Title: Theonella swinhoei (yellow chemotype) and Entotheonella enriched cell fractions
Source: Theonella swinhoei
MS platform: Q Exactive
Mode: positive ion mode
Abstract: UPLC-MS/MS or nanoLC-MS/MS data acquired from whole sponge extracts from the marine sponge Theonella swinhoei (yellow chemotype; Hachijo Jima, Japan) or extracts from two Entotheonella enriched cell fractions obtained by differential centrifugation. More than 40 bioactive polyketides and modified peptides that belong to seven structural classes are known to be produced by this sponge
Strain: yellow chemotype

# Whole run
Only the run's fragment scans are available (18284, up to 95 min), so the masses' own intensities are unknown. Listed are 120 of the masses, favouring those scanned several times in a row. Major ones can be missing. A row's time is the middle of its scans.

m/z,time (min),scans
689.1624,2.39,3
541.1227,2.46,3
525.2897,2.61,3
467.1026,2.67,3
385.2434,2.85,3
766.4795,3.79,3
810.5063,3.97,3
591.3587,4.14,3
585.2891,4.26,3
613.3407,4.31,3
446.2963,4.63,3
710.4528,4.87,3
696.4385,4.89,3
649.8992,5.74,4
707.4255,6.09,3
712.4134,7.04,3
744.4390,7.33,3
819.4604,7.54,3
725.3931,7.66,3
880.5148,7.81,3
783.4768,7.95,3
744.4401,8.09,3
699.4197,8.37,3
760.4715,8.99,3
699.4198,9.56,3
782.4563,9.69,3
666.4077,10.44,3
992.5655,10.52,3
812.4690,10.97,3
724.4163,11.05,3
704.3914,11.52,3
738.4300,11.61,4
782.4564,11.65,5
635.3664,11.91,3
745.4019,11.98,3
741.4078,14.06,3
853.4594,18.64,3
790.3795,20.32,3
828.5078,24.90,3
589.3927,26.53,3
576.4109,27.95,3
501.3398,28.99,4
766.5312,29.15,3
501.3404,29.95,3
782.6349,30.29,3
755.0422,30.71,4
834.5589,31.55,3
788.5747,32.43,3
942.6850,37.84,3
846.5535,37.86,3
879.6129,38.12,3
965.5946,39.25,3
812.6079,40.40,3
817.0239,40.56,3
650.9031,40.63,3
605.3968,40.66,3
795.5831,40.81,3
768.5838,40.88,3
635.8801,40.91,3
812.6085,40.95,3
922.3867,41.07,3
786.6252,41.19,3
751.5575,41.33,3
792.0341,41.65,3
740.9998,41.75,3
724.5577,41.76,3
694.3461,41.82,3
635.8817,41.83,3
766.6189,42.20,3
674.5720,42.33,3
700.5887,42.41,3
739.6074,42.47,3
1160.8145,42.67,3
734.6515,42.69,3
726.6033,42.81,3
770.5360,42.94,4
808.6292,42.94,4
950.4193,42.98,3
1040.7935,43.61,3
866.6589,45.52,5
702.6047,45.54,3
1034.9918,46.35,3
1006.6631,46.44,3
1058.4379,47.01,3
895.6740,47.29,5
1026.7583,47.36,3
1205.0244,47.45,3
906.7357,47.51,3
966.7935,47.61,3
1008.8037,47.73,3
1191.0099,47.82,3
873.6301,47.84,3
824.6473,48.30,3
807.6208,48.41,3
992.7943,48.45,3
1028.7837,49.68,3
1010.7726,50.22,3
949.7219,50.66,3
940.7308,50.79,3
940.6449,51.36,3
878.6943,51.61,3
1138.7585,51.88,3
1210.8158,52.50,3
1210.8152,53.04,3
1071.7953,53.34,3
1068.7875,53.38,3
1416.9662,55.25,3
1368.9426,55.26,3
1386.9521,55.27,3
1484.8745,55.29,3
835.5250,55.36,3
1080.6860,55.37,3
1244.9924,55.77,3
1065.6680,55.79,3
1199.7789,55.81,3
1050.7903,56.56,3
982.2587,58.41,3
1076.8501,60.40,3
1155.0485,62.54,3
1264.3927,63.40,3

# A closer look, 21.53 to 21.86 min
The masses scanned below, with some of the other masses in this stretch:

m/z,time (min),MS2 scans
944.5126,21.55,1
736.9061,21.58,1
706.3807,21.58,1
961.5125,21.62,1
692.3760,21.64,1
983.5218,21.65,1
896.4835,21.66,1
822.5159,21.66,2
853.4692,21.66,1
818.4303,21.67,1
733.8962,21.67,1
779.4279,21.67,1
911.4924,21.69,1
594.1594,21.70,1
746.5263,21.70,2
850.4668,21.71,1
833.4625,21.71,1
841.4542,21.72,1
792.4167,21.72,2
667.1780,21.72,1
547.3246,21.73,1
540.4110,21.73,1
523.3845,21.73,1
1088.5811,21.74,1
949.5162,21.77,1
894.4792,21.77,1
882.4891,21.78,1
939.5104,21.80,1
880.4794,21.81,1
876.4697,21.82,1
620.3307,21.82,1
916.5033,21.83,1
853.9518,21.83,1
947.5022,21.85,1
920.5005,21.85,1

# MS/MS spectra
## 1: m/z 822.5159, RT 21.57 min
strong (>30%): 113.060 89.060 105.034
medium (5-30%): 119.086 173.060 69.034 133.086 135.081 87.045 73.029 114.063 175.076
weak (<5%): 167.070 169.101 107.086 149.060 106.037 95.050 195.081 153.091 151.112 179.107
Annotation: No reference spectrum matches. Formula: undetermined. By mass alone: 89.060 C4H9O2+, 87.045 C4H7O2+, 73.029 C3H5O2+. Often a marker: 89.060 (polyethylene glycol unit); isomers are possible.

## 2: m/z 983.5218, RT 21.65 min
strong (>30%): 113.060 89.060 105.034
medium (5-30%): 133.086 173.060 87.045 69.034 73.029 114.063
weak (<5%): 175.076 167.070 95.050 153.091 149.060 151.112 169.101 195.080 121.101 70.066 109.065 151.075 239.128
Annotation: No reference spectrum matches. Formula: undetermined. By mass alone: 89.060 C4H9O2+, 87.045 C4H7O2+, 73.029 C3H5O2+. Often a marker: 89.060 (polyethylene glycol unit); isomers are possible.

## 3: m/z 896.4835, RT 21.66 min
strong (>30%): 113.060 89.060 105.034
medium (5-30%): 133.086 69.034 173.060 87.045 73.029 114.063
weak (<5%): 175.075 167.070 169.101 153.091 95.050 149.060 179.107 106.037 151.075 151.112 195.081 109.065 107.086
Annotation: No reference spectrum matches. Formula: undetermined. By mass alone: 89.060 C4H9O2+, 87.045 C4H7O2+, 73.029 C3H5O2+. Often a marker: 89.060 (polyethylene glycol unit); isomers are possible.

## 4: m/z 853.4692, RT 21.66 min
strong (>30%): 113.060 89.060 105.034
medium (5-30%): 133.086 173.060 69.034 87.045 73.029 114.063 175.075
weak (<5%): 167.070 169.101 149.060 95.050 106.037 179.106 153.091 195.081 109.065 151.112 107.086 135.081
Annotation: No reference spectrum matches. Formula: undetermined. By mass alone: 89.060 C4H9O2+, 87.045 C4H7O2+, 73.029 C3H5O2+. Often a marker: 89.060 (polyethylene glycol unit); isomers are possible.

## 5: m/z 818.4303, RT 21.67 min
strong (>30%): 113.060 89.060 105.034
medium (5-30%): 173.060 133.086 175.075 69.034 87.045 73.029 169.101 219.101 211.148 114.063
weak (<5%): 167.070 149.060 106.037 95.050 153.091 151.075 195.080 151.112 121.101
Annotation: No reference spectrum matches. Formula: undetermined. By mass alone: 89.060 C4H9O2+, 87.045 C4H7O2+, 73.029 C3H5O2+. Often a marker: 89.060 (polyethylene glycol unit); isomers are possible.

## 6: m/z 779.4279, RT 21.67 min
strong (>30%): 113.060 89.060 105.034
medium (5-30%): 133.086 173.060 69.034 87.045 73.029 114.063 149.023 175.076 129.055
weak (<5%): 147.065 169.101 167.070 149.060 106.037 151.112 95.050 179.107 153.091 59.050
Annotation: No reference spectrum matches. Formula: undetermined. By mass alone: 89.060 C4H9O2+, 87.045 C4H7O2+, 73.029 C3H5O2+. Often a marker: 89.060 (polyethylene glycol unit); isomers are possible.

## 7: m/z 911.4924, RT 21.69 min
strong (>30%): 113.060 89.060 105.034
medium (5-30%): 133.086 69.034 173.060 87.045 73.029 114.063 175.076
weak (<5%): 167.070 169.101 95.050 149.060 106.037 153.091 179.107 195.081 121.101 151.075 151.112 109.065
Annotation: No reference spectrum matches. Formula: undetermined. By mass alone: 89.060 C4H9O2+, 87.045 C4H7O2+, 73.029 C3H5O2+. Often a marker: 89.060 (polyethylene glycol unit); isomers are possible.

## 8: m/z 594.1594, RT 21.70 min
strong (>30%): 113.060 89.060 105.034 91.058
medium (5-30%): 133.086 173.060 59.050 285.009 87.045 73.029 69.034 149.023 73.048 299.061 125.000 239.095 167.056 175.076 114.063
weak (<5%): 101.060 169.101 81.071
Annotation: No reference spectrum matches. Formula: undetermined. By mass alone: 89.060 C4H9O2+, 87.045 C4H7O2+, 73.029 C3H5O2+, 59.050 C3H7O+. Often a marker: 89.060 (polyethylene glycol unit); isomers are possible.

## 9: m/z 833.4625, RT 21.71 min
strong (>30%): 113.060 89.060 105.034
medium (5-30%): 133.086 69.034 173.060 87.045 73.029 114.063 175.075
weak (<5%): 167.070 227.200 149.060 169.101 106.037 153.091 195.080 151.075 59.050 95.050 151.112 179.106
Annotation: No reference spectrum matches. Formula: undetermined. By mass alone: 89.060 C4H9O2+, 87.045 C4H7O2+, 73.029 C3H5O2+. Often a marker: 89.060 (polyethylene glycol unit); isomers are possible.

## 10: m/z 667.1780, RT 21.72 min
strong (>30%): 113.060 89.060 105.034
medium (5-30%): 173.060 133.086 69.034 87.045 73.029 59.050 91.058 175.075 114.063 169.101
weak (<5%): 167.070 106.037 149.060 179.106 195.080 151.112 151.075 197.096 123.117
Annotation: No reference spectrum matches. Formula: undetermined. By mass alone: 89.060 C4H9O2+, 87.045 C4H7O2+, 73.029 C3H5O2+, 59.050 C3H7O+. Often a marker: 89.060 (polyethylene glycol unit); isomers are possible.

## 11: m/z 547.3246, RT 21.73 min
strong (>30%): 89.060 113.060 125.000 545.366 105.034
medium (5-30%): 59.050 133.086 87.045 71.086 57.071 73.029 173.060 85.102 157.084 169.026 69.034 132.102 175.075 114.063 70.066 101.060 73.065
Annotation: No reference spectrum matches. Candidate ion formulas, none certain: C29H48NaO8+, score 0.09. By mass alone: 89.060 C4H9O2+, 87.045 C4H7O2+, 85.102 C6H13+, 73.029 C3H5O2+, 71.086 C5H11+, 70.066 C4H8N+, 59.050 C3H7O+, 57.071 C4H9+. Often a marker: 89.060 (polyethylene glycol unit); isomers are possible.

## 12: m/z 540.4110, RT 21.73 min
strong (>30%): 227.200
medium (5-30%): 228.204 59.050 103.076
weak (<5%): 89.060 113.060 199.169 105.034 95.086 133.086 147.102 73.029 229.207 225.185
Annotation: Likely formula C27H54O9 ([M+NH4]+, ion C27H58NO9+). Estimated probability 0.93. Likely class: Fatty Acyls.
Peaks:
59.050: C3H7O+
89.060: C4H9O2+
103.076: C5H11O2+
227.200: C14H27O2+
Possible structures for C27H54O9 [M+NH4]+ (probability):
CCCCCCCCCCCC(=O)OCCOCCOCCOCCOCCOCCOCCOC: 54%
other: 46%

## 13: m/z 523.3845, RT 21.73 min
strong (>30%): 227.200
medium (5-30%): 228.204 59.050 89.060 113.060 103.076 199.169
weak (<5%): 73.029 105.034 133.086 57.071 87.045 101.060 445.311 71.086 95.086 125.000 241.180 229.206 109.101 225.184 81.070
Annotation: [M+H]+ of C27H54O9; a weak lead is CCCCCCCCCCCC(=O)OCCOCCOCCOCCOCCOCCOCCOC or something close to it. Estimated probability 0.51.
Peaks:
59.050: C3H7O+
73.029: C3H5O2+
89.060: C4H9O2+
103.076: C5H11O2+
105.034: C7H5O+
113.060: C6H9O2+
199.169: C12H23O2+
227.200: C14H27O2+
Possible structures for C27H54O9 [M+H]+ (probability):
CCCCCCCCCCCC(=O)OCCOCCOCCOCCOCCOCCOCCOC: 38%
other: 62%

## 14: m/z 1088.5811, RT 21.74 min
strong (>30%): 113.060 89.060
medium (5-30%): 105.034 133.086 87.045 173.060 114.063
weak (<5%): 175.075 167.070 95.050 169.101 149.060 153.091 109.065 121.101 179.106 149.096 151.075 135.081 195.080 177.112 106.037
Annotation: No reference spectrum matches. Formula: undetermined. By mass alone: 89.060 C4H9O2+, 87.045 C4H7O2+. Often a marker: 89.060 (polyethylene glycol unit); isomers are possible.

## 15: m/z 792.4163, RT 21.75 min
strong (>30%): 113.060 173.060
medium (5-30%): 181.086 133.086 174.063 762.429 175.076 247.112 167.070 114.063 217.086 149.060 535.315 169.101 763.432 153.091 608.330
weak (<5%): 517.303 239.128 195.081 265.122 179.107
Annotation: Best ion formula, uncertain: C41H62NO14+. This scan alone may not settle the call. Estimated probability 0.78.
Peaks:
113.060: C6H9O2+
149.060: C9H9O2+
153.091: C9H13O2+
167.070: C9H11O3+
169.101: C13H13+
175.076: C11H11O2+
179.107: C11H15O2+
181.086: C10H13O3+
195.081: C14H11O+
217.086: C13H13O3+
239.128: C13H19O4+
247.112: C18H15O+
265.122: C18H17O2+
517.303: C26H45O10+
535.315: C26H47O11+
608.330: C28H50NO13+

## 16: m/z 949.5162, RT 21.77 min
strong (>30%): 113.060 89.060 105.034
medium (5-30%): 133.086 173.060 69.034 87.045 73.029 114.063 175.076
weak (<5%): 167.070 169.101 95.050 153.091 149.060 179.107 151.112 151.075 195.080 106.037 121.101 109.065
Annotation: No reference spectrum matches. Formula: undetermined. By mass alone: 89.060 C4H9O2+, 87.045 C4H7O2+, 73.029 C3H5O2+. Often a marker: 89.060 (polyethylene glycol unit); isomers are possible.

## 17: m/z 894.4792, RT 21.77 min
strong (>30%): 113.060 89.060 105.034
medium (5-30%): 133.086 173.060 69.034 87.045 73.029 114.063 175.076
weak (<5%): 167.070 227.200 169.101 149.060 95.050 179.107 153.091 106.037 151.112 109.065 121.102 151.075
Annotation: Best ion formula, uncertain: C46H72NO16+. Estimated probability 0.82.
Peaks:
69.034: C4H5O+
73.029: C3H5O2+
87.045: C4H7O2+
89.060: C4H9O2+
105.034: C7H5O+
113.060: C6H9O2+
167.070: C9H11O3+
175.076: C11H11O2+

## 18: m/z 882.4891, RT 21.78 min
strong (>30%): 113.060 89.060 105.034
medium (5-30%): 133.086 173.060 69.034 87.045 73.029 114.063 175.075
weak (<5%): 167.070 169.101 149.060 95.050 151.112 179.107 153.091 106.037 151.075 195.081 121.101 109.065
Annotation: Likely formula C45H68O16 ([M+NH4]+, ion C45H72NO16+). Estimated probability 0.84.
Peaks:
69.034: C4H5O+
73.029: C3H5O2+
87.045: C4H7O2+
89.060: C4H9O2+
105.034: C7H5O+
113.060: C6H9O2+
175.075: C11H11O2+

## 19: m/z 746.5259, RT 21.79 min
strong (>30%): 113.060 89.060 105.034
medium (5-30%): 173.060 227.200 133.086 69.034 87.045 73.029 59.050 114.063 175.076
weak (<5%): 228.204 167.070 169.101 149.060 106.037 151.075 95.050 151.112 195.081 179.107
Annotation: Best ion formula, uncertain: C36H76NO14+. Estimated probability 0.69.
Peaks:
59.050: C3H7O+
69.034: C4H5O+
73.029: C3H5O2+
87.045: C4H7O2+
89.060: C4H9O2+
105.034: C7H5O+
113.060: C6H9O2+
167.070: C9H11O3+
169.101: C13H13+
175.076: C11H11O2+
227.200: C14H27O2+
Possible structures for C36H72O14 [M+NH4]+ (probability):
CCCCCCCCCCCC(=O)OCCOCCOCCOCCOCCOCCOCCOCCOCCOCCOCCOCCO: 34%
other: 66%

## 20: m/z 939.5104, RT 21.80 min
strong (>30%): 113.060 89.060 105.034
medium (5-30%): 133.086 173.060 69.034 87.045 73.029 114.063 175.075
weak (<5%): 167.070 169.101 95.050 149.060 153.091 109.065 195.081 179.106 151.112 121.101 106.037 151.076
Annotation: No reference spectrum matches. Formula: undetermined. By mass alone: 89.060 C4H9O2+, 87.045 C4H7O2+, 73.029 C3H5O2+. Often a marker: 89.060 (polyethylene glycol unit); isomers are possible.

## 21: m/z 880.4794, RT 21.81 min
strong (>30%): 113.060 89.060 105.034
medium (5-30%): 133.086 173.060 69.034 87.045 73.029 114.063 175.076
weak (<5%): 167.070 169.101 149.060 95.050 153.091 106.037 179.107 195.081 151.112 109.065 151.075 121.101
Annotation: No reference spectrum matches. Formula: undetermined. By mass alone: 89.060 C4H9O2+, 87.045 C4H7O2+, 73.029 C3H5O2+. Often a marker: 89.060 (polyethylene glycol unit); isomers are possible.

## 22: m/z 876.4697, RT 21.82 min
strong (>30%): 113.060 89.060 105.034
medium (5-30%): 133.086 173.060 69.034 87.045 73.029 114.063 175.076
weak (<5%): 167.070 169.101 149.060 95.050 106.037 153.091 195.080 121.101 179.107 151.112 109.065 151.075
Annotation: Best ion formula, uncertain: C46H70NO15+. This ion alone may not settle the call. Estimated probability 0.55.
Peaks:
69.034: C4H5O+
73.029: C3H5O2+
87.045: C4H7O2+
89.060: C4H9O2+
105.034: C7H5O+
113.060: C6H9O2+
175.076: C11H11O2+

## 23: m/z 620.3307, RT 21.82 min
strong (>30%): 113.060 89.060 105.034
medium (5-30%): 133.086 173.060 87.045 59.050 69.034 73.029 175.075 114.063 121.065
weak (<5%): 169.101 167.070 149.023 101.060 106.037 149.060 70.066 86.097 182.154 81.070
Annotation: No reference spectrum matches. Candidate ion formulas, none certain: C29H50NO13+, score 0.12. By mass alone: 89.060 C4H9O2+, 87.045 C4H7O2+, 73.029 C3H5O2+, 59.050 C3H7O+. Often a marker: 89.060 (polyethylene glycol unit); isomers are possible.

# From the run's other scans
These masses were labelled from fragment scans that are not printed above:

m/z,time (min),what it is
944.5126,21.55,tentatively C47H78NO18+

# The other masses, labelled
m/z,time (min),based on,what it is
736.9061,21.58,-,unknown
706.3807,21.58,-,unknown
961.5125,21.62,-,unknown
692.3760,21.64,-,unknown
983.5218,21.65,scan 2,unknown
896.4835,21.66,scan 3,unknown
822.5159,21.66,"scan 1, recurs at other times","unknown (perhaps background, or a peak's tail)"
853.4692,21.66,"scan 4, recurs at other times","unknown (perhaps background, or a peak's tail)"
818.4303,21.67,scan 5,unknown
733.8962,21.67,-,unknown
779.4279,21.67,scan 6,unknown
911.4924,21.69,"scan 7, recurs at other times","unknown (perhaps background, or a peak's tail)"
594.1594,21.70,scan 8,unknown
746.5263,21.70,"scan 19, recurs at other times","tentatively C36H76NO14+ (perhaps background, or a peak's tail)"
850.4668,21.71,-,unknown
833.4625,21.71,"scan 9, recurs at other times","unknown (perhaps background, or a peak's tail)"
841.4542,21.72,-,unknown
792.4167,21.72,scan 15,tentatively C41H62NO14+
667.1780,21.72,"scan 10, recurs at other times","unknown (perhaps background, or a peak's tail)"
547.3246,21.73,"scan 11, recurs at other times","unknown (perhaps background, or a peak's tail)"
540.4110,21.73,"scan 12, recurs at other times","probably C27H54O9 [M+NH4]+ (perhaps background, or a peak's tail)"
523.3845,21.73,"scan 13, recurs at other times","tentatively CCCCCCCCCCCC(=O)OCCOCCOCCOCCOCCOCCOCCOC or an isomer, C27H54O9 [M+H]+, usually a lab contaminant (perhaps background, or a peak's tail)"
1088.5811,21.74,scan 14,unknown
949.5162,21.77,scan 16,unknown
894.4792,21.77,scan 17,tentatively C46H72NO16+
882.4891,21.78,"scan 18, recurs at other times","probably C45H68O16 [M+NH4]+ (perhaps background, or a peak's tail)"
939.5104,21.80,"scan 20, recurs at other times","unknown (perhaps background, or a peak's tail)"
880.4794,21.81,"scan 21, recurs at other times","unknown (perhaps background, or a peak's tail)"
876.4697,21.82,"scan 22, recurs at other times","tentatively C46H70NO15+ (perhaps background, or a peak's tail)"
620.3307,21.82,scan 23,unknown
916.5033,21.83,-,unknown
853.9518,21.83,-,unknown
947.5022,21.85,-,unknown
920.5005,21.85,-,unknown